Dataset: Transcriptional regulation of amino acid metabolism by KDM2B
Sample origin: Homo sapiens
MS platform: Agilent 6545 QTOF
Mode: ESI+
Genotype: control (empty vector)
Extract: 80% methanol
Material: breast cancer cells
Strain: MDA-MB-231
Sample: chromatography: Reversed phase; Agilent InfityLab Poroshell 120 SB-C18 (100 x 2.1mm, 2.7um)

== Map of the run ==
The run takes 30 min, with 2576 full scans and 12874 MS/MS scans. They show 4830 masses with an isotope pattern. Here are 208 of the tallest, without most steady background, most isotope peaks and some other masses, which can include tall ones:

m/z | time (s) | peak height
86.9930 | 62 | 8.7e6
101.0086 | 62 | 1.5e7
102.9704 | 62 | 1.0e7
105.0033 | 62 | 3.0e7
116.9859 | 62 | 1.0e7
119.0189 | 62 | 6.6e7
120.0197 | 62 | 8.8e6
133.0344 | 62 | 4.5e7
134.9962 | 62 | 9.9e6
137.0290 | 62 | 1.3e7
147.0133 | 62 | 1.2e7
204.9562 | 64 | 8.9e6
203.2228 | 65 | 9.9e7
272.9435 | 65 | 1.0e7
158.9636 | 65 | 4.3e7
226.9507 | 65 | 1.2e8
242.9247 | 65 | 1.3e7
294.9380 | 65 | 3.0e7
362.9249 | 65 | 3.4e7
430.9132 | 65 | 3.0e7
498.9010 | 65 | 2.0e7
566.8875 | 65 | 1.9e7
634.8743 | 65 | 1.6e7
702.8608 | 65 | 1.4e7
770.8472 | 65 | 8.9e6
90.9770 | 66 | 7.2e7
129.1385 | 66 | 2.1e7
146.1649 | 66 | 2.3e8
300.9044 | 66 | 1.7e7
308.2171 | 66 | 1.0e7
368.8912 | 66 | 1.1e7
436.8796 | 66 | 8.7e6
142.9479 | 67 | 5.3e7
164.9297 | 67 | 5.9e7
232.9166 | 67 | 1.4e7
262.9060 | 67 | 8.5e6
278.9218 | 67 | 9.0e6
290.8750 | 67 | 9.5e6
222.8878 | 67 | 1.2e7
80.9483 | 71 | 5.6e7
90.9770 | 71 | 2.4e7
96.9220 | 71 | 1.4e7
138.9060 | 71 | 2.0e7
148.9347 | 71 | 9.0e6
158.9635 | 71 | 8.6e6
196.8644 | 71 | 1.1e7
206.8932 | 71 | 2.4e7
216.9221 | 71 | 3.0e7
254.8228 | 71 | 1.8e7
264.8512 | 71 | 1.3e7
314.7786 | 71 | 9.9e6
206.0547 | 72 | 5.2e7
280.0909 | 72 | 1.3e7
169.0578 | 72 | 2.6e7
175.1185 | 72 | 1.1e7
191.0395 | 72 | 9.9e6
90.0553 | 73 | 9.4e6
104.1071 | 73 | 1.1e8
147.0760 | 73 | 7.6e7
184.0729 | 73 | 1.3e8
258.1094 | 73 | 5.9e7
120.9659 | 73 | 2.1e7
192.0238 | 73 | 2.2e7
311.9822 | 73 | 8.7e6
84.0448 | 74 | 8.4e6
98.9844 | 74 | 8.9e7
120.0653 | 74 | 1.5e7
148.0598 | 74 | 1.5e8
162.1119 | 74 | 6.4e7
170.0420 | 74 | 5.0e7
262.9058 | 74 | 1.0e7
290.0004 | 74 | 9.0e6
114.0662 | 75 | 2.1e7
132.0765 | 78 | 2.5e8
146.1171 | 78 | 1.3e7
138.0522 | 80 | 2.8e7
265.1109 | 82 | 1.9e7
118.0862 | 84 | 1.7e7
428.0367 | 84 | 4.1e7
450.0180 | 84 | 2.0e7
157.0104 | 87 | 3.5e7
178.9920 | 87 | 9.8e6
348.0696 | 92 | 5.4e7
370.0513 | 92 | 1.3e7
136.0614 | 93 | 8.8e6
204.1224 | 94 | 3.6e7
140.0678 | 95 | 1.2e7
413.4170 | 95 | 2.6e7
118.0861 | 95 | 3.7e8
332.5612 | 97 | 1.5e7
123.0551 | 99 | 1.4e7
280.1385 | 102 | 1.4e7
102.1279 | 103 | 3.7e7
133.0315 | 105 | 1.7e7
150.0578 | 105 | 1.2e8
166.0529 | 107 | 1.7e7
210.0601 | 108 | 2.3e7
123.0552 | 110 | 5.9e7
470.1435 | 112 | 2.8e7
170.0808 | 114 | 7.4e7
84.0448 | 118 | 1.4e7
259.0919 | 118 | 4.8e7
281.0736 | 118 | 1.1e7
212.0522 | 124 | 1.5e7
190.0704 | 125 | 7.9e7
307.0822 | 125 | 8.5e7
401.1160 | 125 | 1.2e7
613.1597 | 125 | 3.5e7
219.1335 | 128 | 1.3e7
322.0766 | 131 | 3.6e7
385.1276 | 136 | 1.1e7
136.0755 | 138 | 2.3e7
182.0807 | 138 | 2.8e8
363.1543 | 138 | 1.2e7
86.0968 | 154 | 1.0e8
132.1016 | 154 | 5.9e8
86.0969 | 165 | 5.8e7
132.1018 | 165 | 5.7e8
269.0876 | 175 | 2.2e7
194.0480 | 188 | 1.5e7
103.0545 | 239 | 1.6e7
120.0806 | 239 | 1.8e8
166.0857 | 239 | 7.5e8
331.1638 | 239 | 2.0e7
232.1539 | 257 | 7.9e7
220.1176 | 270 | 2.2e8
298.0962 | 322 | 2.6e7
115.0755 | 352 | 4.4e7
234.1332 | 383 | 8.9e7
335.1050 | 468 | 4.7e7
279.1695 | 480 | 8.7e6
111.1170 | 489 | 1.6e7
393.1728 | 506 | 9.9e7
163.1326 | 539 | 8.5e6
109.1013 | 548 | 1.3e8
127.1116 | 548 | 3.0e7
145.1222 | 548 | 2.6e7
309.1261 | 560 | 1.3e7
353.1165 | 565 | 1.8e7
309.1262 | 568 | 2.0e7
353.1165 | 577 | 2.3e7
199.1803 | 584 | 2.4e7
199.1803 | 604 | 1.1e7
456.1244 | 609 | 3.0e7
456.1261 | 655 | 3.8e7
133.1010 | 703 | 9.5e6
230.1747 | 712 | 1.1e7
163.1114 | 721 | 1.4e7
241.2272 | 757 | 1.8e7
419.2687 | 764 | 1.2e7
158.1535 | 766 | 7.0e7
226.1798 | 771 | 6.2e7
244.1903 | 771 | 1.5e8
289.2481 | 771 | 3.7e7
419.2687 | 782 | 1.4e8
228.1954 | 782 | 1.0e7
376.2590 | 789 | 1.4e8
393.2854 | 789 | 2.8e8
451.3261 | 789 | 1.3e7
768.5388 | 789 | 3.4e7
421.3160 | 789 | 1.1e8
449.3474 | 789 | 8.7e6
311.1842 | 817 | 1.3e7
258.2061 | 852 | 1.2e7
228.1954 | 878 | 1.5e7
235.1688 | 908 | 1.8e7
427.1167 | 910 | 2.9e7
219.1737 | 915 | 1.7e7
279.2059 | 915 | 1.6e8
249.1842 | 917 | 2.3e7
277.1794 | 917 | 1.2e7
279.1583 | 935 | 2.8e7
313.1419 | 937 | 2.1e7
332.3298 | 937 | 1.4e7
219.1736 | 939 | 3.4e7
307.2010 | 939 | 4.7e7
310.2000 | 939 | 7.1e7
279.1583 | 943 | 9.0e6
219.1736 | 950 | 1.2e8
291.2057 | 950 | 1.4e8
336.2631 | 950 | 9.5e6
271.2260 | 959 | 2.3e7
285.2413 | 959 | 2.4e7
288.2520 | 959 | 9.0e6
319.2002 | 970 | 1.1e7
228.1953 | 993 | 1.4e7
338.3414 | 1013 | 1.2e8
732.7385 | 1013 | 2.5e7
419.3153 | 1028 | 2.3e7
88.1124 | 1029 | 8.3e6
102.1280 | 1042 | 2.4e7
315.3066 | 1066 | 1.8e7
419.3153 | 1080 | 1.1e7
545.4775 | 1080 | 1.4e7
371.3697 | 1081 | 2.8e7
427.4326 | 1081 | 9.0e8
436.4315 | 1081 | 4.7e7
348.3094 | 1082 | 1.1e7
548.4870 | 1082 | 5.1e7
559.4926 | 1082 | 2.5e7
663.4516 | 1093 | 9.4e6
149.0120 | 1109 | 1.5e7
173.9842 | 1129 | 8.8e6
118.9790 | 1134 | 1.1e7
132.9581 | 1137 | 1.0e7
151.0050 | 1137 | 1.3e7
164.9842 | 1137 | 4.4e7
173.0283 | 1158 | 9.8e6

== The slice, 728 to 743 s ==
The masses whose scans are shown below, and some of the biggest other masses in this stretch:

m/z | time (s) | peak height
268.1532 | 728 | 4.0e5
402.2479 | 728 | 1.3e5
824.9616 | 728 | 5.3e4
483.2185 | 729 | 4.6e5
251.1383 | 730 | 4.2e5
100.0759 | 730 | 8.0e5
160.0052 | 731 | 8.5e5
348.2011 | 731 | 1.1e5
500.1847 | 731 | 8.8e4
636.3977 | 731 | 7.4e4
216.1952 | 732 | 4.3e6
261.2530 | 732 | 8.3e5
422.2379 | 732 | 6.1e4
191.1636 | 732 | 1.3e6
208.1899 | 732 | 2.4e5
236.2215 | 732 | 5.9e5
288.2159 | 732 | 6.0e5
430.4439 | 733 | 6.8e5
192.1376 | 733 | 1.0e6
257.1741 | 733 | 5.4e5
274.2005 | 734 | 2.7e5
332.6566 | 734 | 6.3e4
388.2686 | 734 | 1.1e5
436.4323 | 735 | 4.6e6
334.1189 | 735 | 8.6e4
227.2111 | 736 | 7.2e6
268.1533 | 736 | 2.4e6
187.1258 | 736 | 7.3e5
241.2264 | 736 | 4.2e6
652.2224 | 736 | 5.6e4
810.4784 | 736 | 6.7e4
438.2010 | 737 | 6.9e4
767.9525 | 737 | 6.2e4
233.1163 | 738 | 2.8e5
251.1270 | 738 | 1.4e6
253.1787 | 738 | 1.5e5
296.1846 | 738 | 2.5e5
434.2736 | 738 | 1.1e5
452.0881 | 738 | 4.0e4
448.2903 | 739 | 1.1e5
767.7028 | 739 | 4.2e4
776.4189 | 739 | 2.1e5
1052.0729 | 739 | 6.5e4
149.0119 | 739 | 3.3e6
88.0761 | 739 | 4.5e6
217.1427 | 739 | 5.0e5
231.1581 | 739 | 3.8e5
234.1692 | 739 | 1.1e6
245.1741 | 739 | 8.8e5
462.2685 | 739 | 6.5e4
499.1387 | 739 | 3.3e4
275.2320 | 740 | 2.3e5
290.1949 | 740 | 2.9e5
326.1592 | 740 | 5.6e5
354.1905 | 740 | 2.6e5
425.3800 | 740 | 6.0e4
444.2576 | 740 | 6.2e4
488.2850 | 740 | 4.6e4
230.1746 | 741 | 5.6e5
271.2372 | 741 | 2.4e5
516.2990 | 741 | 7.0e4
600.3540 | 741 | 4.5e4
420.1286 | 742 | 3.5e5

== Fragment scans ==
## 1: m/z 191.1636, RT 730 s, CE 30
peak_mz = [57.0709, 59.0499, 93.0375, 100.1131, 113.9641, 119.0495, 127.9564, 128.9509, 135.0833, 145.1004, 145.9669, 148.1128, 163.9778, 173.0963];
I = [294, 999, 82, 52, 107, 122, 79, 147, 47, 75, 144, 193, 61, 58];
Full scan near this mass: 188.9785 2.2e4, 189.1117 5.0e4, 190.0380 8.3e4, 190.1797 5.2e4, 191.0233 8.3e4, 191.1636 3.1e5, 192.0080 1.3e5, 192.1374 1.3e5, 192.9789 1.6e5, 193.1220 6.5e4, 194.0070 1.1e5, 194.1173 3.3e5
C10H23O3+; most likely C10H22O3 as [M+H]+. No structure assigned. Likely class: Organooxygen compounds. A better scan would help confirm this.
Chance of each structure for C10H22O3 [M+H]+: 0.07 1-(1-butoxypropan-2-yloxy)propan-2-ol, CCCCOCC(C)OCC(C)O; 0.03 3-(3-butoxypropoxy)propan-1-ol, CCCCOCCCOCCCO (in silico); 0.90 something else

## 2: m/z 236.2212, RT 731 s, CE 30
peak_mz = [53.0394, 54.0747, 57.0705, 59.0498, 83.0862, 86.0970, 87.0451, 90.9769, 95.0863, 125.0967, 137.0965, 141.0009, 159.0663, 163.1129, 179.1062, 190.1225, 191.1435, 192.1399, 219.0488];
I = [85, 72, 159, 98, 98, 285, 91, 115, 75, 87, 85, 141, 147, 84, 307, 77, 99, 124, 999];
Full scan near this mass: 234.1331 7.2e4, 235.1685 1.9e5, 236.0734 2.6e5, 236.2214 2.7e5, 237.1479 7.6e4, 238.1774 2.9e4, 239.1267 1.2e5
No confident match or formula.

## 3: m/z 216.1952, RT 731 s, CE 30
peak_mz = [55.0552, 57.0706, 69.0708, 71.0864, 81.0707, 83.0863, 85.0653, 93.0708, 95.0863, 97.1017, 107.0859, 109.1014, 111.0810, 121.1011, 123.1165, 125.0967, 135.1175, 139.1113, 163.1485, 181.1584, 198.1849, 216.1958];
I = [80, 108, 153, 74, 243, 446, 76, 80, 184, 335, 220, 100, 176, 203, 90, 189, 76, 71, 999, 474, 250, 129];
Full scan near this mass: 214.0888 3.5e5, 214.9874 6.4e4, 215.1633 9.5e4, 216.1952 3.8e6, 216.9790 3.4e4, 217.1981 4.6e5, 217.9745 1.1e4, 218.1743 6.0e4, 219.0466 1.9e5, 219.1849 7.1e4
Fragment formulas: 198.1849 C12H24NO+, 181.1584 C12H21O+, 163.1485 C12H19+, 97.1017 C7H13+, 83.0863 C6H11+, 81.0707 C6H9+. C12H26NO2+; most likely C12H25NO2 as [M+H]+. No structure assigned.
Chance of each structure for C12H25NO2 [M+H]+: 0.16 12-hydroxydodecanamide, NC(=O)CCCCCCCCCCCO; 0.04 12-Aminododecanoic acid, NCCCCCCCCCCCC(=O)O; 0.80 something else

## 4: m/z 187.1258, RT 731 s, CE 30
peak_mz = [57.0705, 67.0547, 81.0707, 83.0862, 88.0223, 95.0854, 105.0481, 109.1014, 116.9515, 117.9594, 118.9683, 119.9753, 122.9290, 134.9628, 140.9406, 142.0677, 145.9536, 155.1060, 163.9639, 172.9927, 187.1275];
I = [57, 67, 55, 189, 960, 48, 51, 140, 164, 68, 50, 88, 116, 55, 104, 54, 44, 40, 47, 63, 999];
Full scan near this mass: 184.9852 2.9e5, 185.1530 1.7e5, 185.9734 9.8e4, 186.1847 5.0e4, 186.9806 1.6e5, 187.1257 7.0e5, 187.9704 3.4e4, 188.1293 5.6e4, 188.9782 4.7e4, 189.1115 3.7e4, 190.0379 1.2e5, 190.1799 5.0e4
Assigned ions: 88.0223 C3H6NS+, 83.0862 C6H11+. [M+H]+ of C9H18N2S; best candidate, uncertain: 3-cyclohexyl-1,1-dimethylthiourea, CN(C)C(=S)NC1CCCCC1.
Chance of each structure for C9H18N2S [M+H]+: 0.60 3-cyclohexyl-1,1-dimethylthiourea, CN(C)C(=S)NC1CCCCC1; 0.40 something else

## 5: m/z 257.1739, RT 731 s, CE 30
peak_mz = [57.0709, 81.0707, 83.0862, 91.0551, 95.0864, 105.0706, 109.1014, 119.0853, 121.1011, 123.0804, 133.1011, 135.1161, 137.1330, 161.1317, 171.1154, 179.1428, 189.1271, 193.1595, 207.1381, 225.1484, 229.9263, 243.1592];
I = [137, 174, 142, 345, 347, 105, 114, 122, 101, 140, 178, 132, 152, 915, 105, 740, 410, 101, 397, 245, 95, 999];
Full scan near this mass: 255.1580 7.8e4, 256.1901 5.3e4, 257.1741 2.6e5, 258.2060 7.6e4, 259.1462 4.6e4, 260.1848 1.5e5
Assigned product ions: 243.1592 C13H23O4+, 189.1271 C13H17O+, 179.1428 C12H19O+. Tentatively the lipid FA 13:2;O2 methyl ester (C14H24O4, [M+H]+).

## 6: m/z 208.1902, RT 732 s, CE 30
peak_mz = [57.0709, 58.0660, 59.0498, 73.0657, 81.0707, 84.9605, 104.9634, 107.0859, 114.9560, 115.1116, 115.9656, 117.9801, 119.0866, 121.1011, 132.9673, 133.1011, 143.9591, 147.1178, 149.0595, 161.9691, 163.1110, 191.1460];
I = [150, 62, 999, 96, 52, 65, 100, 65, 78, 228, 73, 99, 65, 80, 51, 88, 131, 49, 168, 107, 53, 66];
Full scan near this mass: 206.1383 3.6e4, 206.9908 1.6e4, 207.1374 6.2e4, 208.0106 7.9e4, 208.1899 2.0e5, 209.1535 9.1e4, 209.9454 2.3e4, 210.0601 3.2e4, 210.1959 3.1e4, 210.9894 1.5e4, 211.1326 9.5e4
Elutes with scan 1, and the two masses fit one molecule, C10H22O3, as [M+H]+ there and [M+NH4]+ here. The ion is then C10H26NO3+.
Chance of each structure for C10H22O3 [M+NH4]+: 0.16 1-(1-butoxypropan-2-yloxy)propan-2-ol, CCCCOCC(C)OCC(C)O; 0.84 something else

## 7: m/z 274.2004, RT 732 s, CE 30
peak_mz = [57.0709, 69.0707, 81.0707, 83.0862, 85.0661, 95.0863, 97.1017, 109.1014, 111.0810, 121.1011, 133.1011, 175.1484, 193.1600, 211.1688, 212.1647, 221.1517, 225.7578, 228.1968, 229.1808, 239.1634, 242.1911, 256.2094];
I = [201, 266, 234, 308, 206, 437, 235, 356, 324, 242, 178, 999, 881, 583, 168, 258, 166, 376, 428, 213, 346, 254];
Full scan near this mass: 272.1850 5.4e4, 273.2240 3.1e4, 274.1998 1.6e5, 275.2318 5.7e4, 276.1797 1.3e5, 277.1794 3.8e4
Fragment formulas: 229.1808 C13H25O3+, 228.1968 C13H26NO2+, 193.1600 C13H21O+, 175.1484 C13H19+, 109.1014 C8H13+, 95.0863 C7H11+. The ion is C14H28NO4+.

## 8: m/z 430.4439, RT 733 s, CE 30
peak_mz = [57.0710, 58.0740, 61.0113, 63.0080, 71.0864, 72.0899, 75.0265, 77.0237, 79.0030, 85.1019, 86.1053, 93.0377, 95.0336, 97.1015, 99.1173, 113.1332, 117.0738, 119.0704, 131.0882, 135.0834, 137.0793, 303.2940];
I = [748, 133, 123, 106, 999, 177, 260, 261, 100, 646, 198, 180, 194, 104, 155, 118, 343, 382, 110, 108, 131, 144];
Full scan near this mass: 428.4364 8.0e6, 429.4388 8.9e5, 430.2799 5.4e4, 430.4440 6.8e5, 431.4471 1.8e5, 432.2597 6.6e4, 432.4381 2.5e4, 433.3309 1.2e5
Fragments with one fitting formula: 119.0704 C5H11O3+, 113.1332 C8H17+, 99.1173 C7H15+, 85.1019 C6H13+, 77.0237 C2H5O3+.

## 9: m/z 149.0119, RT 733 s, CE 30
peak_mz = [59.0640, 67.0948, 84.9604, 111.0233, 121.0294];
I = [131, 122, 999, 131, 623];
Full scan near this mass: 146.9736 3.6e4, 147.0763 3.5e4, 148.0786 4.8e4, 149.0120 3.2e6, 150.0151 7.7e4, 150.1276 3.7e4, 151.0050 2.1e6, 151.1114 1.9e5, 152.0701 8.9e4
Likely inorganic or metal-containing ion. A better scan would help confirm this.

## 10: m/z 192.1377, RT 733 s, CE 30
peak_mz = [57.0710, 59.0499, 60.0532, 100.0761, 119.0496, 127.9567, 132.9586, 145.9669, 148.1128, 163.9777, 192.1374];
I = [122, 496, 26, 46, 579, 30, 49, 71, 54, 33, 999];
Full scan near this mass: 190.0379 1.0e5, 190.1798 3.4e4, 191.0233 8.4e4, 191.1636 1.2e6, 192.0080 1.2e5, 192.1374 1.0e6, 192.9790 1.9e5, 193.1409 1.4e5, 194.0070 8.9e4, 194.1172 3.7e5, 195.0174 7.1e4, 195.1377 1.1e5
Fragments with one fitting formula: 148.1128 C10H14N+, 100.0761 C5H10NO+.

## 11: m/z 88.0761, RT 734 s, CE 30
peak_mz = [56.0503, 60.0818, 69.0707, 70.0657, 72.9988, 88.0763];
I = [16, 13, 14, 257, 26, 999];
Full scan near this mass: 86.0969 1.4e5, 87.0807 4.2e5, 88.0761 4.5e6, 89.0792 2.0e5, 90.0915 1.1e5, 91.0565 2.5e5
Fragments: 70.0657 C4H8N+, 60.0818 C3H10N+, 56.0503 C3H6N+. The ion is C4H10NO+.
Chance of each structure: 0.28 Diethanolamine, OCCNCCO as [M+H-H2O]+; 0.05 1,2-dimethylaziridin-2-ol, CN1CC1(C)O as [M+H]+; 0.04 2-(1-Aziridinyl)ethanol, OCCN1CC1 as [M+H]+; 0.63 something else

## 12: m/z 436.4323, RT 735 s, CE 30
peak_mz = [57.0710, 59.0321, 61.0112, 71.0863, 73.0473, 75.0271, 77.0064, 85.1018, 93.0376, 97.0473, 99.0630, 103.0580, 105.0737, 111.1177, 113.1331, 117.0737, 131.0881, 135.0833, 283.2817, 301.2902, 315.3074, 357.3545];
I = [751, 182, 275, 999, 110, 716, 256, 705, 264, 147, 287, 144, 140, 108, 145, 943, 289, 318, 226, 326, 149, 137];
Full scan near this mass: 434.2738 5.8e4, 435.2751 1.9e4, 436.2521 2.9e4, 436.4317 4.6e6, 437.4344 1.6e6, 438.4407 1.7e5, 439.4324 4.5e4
Fragments with one fitting formula: 113.1331 C8H17+, 111.1177 C8H15+, 85.1018 C6H13+.

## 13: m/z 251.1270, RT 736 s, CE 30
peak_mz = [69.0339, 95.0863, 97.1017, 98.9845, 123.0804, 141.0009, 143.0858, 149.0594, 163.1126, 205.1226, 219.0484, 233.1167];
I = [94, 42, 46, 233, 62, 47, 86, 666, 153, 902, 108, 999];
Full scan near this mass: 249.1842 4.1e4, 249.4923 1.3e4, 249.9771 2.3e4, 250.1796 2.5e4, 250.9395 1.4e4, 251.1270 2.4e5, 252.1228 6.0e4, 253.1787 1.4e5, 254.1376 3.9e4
The ion is C14H19O4+. This ion alone may not settle the call.

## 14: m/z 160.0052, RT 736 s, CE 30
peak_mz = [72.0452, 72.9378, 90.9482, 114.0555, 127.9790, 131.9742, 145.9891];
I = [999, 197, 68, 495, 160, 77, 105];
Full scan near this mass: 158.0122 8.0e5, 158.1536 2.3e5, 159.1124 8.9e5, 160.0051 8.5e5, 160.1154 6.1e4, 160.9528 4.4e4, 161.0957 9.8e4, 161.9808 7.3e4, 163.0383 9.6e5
Likely inorganic or metal-containing ion.

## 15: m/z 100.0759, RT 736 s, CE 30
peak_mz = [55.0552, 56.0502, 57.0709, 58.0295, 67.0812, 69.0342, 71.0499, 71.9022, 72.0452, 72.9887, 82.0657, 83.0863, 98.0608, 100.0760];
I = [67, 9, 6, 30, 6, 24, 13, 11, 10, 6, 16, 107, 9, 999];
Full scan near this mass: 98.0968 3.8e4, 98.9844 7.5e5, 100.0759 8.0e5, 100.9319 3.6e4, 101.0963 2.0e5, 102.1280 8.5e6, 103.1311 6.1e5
Peaks explained: 69.0342 C4H5O+, 58.0295 C2H4NO+, 55.0552 C4H7+. Ion formula probably C5H10NO+.

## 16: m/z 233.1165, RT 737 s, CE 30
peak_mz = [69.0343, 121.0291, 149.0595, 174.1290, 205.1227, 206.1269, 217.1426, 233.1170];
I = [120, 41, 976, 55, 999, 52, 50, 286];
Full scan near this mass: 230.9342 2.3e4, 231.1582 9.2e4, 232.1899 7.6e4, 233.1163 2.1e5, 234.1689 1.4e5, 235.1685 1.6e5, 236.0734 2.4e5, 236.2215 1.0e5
Assigned ions: 205.1227 C13H17O2+, 149.0595 C9H9O2+, 121.0291 C7H5O2+, 69.0343 C4H5O+. The ion is C14H17O3+. Likely class: Organooxygen compounds.

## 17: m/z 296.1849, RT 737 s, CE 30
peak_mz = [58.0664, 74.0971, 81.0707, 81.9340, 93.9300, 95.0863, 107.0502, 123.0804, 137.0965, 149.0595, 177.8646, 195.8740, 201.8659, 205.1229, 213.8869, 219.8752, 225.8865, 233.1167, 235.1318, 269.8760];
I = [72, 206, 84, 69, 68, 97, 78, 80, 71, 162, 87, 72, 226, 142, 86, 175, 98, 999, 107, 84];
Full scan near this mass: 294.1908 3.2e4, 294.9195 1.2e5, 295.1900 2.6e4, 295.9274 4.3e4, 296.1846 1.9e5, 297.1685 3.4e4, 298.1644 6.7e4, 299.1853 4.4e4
Assigned ions: 205.1229 C13H17O2+, 149.0595 C9H9O2+. The ion is C16H26NO4+.

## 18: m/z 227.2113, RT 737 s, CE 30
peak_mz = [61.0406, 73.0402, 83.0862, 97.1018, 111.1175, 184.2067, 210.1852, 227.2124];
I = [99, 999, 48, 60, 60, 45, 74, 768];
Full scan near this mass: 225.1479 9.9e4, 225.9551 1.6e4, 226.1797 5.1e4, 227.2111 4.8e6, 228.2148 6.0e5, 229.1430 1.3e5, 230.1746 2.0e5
Assigned product ions: 210.1852 C13H24NO+, 184.2067 C12H26N+, 111.1175 C8H15+, 97.1018 C7H13+, 83.0862 C6H11+, 73.0402 C2H5N2O+. C13H27N2O+; most likely C13H26N2O as [M+H]+. No structure assigned.

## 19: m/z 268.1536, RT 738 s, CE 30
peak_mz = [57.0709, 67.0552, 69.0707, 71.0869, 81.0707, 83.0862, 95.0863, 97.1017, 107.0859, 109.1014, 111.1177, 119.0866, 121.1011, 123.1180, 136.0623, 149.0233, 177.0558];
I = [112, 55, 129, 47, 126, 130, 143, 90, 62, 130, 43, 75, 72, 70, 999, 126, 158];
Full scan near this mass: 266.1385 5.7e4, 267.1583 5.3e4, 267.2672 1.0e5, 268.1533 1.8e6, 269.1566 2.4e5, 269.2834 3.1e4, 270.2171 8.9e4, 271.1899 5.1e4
Fragment formulas: 109.1014 C8H13+, 95.0863 C7H11+, 83.0862 C6H11+, 81.0707 C6H9+, 69.0707 C5H9+, 57.0709 C4H9+. Ion formula probably C14H22NO4+. Some main peaks are unassigned, so the spectrum may be mixed.

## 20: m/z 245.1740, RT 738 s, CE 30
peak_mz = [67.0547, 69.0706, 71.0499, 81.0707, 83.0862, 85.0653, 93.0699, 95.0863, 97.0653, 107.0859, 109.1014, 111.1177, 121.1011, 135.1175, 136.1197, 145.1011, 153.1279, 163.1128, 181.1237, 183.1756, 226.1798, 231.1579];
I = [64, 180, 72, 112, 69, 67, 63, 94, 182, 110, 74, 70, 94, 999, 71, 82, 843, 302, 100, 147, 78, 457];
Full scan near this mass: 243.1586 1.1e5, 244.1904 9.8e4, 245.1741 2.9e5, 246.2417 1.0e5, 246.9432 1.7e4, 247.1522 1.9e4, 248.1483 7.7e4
Peaks explained: 163.1128 C11H15O+, 153.1279 C10H17O+, 135.1175 C10H15+. C13H25O4+; most likely C13H24O4 as [M+H]+. No structure assigned. Likely class: Fatty Acyls.
Chance of each structure for C13H24O4 [M+H]+: 0.14 Dimethyl undecanedioate, COC(=O)CCCCCCCCCC(=O)OC; 0.04 12-methoxy-12-oxododecanoic acid, COC(=O)CCCCCCCCCCC(=O)O; 0.82 something else

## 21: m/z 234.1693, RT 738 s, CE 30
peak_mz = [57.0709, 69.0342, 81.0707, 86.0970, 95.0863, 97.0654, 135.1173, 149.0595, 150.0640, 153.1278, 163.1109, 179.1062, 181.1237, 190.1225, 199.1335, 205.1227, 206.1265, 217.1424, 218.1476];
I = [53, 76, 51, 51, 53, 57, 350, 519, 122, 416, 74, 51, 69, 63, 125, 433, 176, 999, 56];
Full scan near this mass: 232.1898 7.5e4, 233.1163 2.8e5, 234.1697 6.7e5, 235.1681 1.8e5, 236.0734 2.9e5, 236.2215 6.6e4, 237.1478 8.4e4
Assigned ions: 199.1335 C11H19O3+, 153.1278 C10H17O+, 135.1173 C10H15+. The ion is C11H24NO4+.

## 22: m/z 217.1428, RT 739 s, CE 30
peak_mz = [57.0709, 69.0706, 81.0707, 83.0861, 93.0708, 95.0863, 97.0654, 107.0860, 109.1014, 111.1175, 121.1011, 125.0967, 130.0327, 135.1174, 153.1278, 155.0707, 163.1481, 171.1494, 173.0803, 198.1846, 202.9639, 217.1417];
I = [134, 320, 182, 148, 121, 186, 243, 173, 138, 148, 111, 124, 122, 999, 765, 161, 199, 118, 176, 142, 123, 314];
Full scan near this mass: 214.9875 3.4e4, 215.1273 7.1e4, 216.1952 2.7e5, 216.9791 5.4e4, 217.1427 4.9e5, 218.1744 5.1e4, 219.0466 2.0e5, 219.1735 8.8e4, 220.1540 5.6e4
Fragments: 153.1278 C10H17O+, 135.1174 C10H15+, 69.0706 C5H9+. The ion is C11H21O4+.

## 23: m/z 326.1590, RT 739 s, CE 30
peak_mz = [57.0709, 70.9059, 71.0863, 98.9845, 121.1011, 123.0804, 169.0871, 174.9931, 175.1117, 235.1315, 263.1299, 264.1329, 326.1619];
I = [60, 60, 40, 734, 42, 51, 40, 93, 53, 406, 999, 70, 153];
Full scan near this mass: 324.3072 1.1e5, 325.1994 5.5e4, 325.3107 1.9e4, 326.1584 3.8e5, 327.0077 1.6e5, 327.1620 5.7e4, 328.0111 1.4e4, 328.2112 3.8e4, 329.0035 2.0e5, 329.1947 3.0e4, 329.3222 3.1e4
Ion formula probably C16H24NO6+. This spectrum alone may not be enough to confirm it.

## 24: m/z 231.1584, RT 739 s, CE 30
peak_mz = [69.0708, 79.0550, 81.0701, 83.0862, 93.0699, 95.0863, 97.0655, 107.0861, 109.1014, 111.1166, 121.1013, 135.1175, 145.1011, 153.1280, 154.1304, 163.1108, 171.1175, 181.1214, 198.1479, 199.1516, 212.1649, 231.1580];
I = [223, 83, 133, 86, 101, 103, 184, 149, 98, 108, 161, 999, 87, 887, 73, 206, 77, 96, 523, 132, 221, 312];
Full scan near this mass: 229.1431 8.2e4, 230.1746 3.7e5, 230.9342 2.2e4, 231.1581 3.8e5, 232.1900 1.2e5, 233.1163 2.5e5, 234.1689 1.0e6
Fragments: 153.1280 C10H17O+, 135.1175 C10H15+, 97.0655 C6H9O+, 69.0708 C5H9+. [M+H]+ of C12H22O4; probably Dodecanedioic acid, O=C(O)CCCCCCCCCCC(=O)O or a near isomer.
Chance of each structure for C12H22O4 [M+H]+: 0.36 Dodecanedioic acid, O=C(O)CCCCCCCCCCC(=O)O; 0.21 11-methoxy-11-oxoundecanoic acid, COC(=O)CCCCCCCCCC(=O)O; 0.43 something else

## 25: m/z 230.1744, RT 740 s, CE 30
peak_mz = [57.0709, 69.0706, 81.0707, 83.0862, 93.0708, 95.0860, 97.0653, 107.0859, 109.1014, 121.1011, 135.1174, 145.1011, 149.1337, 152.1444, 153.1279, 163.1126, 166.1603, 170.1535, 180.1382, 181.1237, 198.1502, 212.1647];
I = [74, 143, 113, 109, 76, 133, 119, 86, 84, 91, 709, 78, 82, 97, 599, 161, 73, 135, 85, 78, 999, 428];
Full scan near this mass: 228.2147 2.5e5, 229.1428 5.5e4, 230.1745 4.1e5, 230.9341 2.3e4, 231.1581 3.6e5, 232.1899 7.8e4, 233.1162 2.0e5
Peaks explained: 212.1647 C12H22NO2+, 198.1502 C11H20NO2+, 153.1279 C10H17O+, 135.1174 C10H15+. C12H24NO3+; most likely C12H23NO3 as [M+H]+. No structure assigned. Likely class: Fatty Acyls.

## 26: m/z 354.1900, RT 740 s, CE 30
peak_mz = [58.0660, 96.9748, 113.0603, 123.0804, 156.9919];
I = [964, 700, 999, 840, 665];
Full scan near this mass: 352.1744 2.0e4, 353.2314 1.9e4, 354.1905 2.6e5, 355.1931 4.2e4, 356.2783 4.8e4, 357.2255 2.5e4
[M+H]+ of C18H27NO6; best candidate, uncertain: C=C(C)C(=O)OCCN(CCOC(=O)C(=C)C)CCOC(=O)C(=C)C.
Chance of each structure for C18H27NO6 [M+H]+: 0.56 C=C(C)C(=O)OCCN(CCOC(=O)C(=C)C)CCOC(=O)C(=C)C; 0.44 something else

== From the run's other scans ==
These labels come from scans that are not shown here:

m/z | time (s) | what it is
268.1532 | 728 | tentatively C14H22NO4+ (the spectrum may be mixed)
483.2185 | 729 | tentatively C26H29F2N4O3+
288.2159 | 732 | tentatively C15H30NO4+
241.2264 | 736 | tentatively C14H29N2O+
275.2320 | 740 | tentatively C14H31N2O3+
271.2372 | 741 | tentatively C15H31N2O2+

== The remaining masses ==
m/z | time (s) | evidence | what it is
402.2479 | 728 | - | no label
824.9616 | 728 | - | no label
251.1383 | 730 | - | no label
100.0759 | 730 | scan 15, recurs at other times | tentatively C5H10NO+ (perhaps background, or a peak's tail)
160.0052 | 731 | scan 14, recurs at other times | probably an inorganic or metal-containing ion (perhaps background, or a peak's tail)
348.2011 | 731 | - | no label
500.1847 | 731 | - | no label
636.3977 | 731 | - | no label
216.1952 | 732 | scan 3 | probably C12H25NO2 [M+H]+
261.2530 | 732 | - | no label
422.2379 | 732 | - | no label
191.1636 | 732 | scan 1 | probably C10H22O3 [M+H]+
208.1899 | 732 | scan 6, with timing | probably [M+NH4]+ of the molecule that gives 191.1636 (C10H22O3)
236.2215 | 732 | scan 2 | no label
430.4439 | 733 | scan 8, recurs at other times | no label (perhaps background, or a peak's tail)
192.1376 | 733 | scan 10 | no label
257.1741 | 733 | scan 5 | tentatively FA 13:2;O2 methyl ester, C14H24O4 [M+H]+
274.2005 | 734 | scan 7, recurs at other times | C14H28NO4+ (perhaps background, or a peak's tail)
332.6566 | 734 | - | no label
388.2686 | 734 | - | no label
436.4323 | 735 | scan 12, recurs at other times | no label (perhaps background, or a peak's tail)
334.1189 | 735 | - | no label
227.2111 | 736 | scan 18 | probably C13H26N2O [M+H]+
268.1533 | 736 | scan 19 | tentatively C14H22NO4+ (the spectrum may be mixed)
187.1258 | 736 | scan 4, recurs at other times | tentatively 3-cyclohexyl-1,1-dimethylthiourea, C9H18N2S [M+H]+ (perhaps background, or a peak's tail)
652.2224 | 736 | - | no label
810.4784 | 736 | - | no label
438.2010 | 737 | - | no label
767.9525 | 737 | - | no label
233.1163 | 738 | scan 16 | C14H17O3+
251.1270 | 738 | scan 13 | probably C14H19O4+
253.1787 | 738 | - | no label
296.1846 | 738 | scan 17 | probably C16H26NO4+
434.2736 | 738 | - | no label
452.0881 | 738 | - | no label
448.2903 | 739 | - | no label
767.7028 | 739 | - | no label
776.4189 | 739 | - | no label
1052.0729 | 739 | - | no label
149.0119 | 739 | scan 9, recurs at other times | probably an inorganic or metal-containing ion (perhaps background, or a peak's tail)
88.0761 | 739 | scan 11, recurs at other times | C4H10NO+ (perhaps background, or a peak's tail)
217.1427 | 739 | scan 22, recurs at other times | C11H21O4+ (perhaps background, or a peak's tail)
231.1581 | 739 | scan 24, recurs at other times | likely Dodecanedioic acid or an isomer, C12H22O4 [M+H]+ (perhaps background, or a peak's tail)
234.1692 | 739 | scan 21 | probably C11H24NO4+
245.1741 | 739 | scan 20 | probably C13H24O4 [M+H]+
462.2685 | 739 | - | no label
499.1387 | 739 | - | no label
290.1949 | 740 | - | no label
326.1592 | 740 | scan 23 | tentatively C16H24NO6+
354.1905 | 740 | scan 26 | tentatively C=C(C)C(=O)OCCN(CCOC(=O)C(=C)C)CCOC(=O)C(=C)C, C18H27NO6 [M+H]+
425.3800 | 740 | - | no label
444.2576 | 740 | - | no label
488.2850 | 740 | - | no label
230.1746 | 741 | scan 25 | probably C12H23NO3 [M+H]+
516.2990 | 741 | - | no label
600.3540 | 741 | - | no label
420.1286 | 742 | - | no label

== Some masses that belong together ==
- At 732 s, 2 masses probably come from one molecule, C10H22O3: 191.1636 [M+H]+ and 208.1899 [M+NH4]+.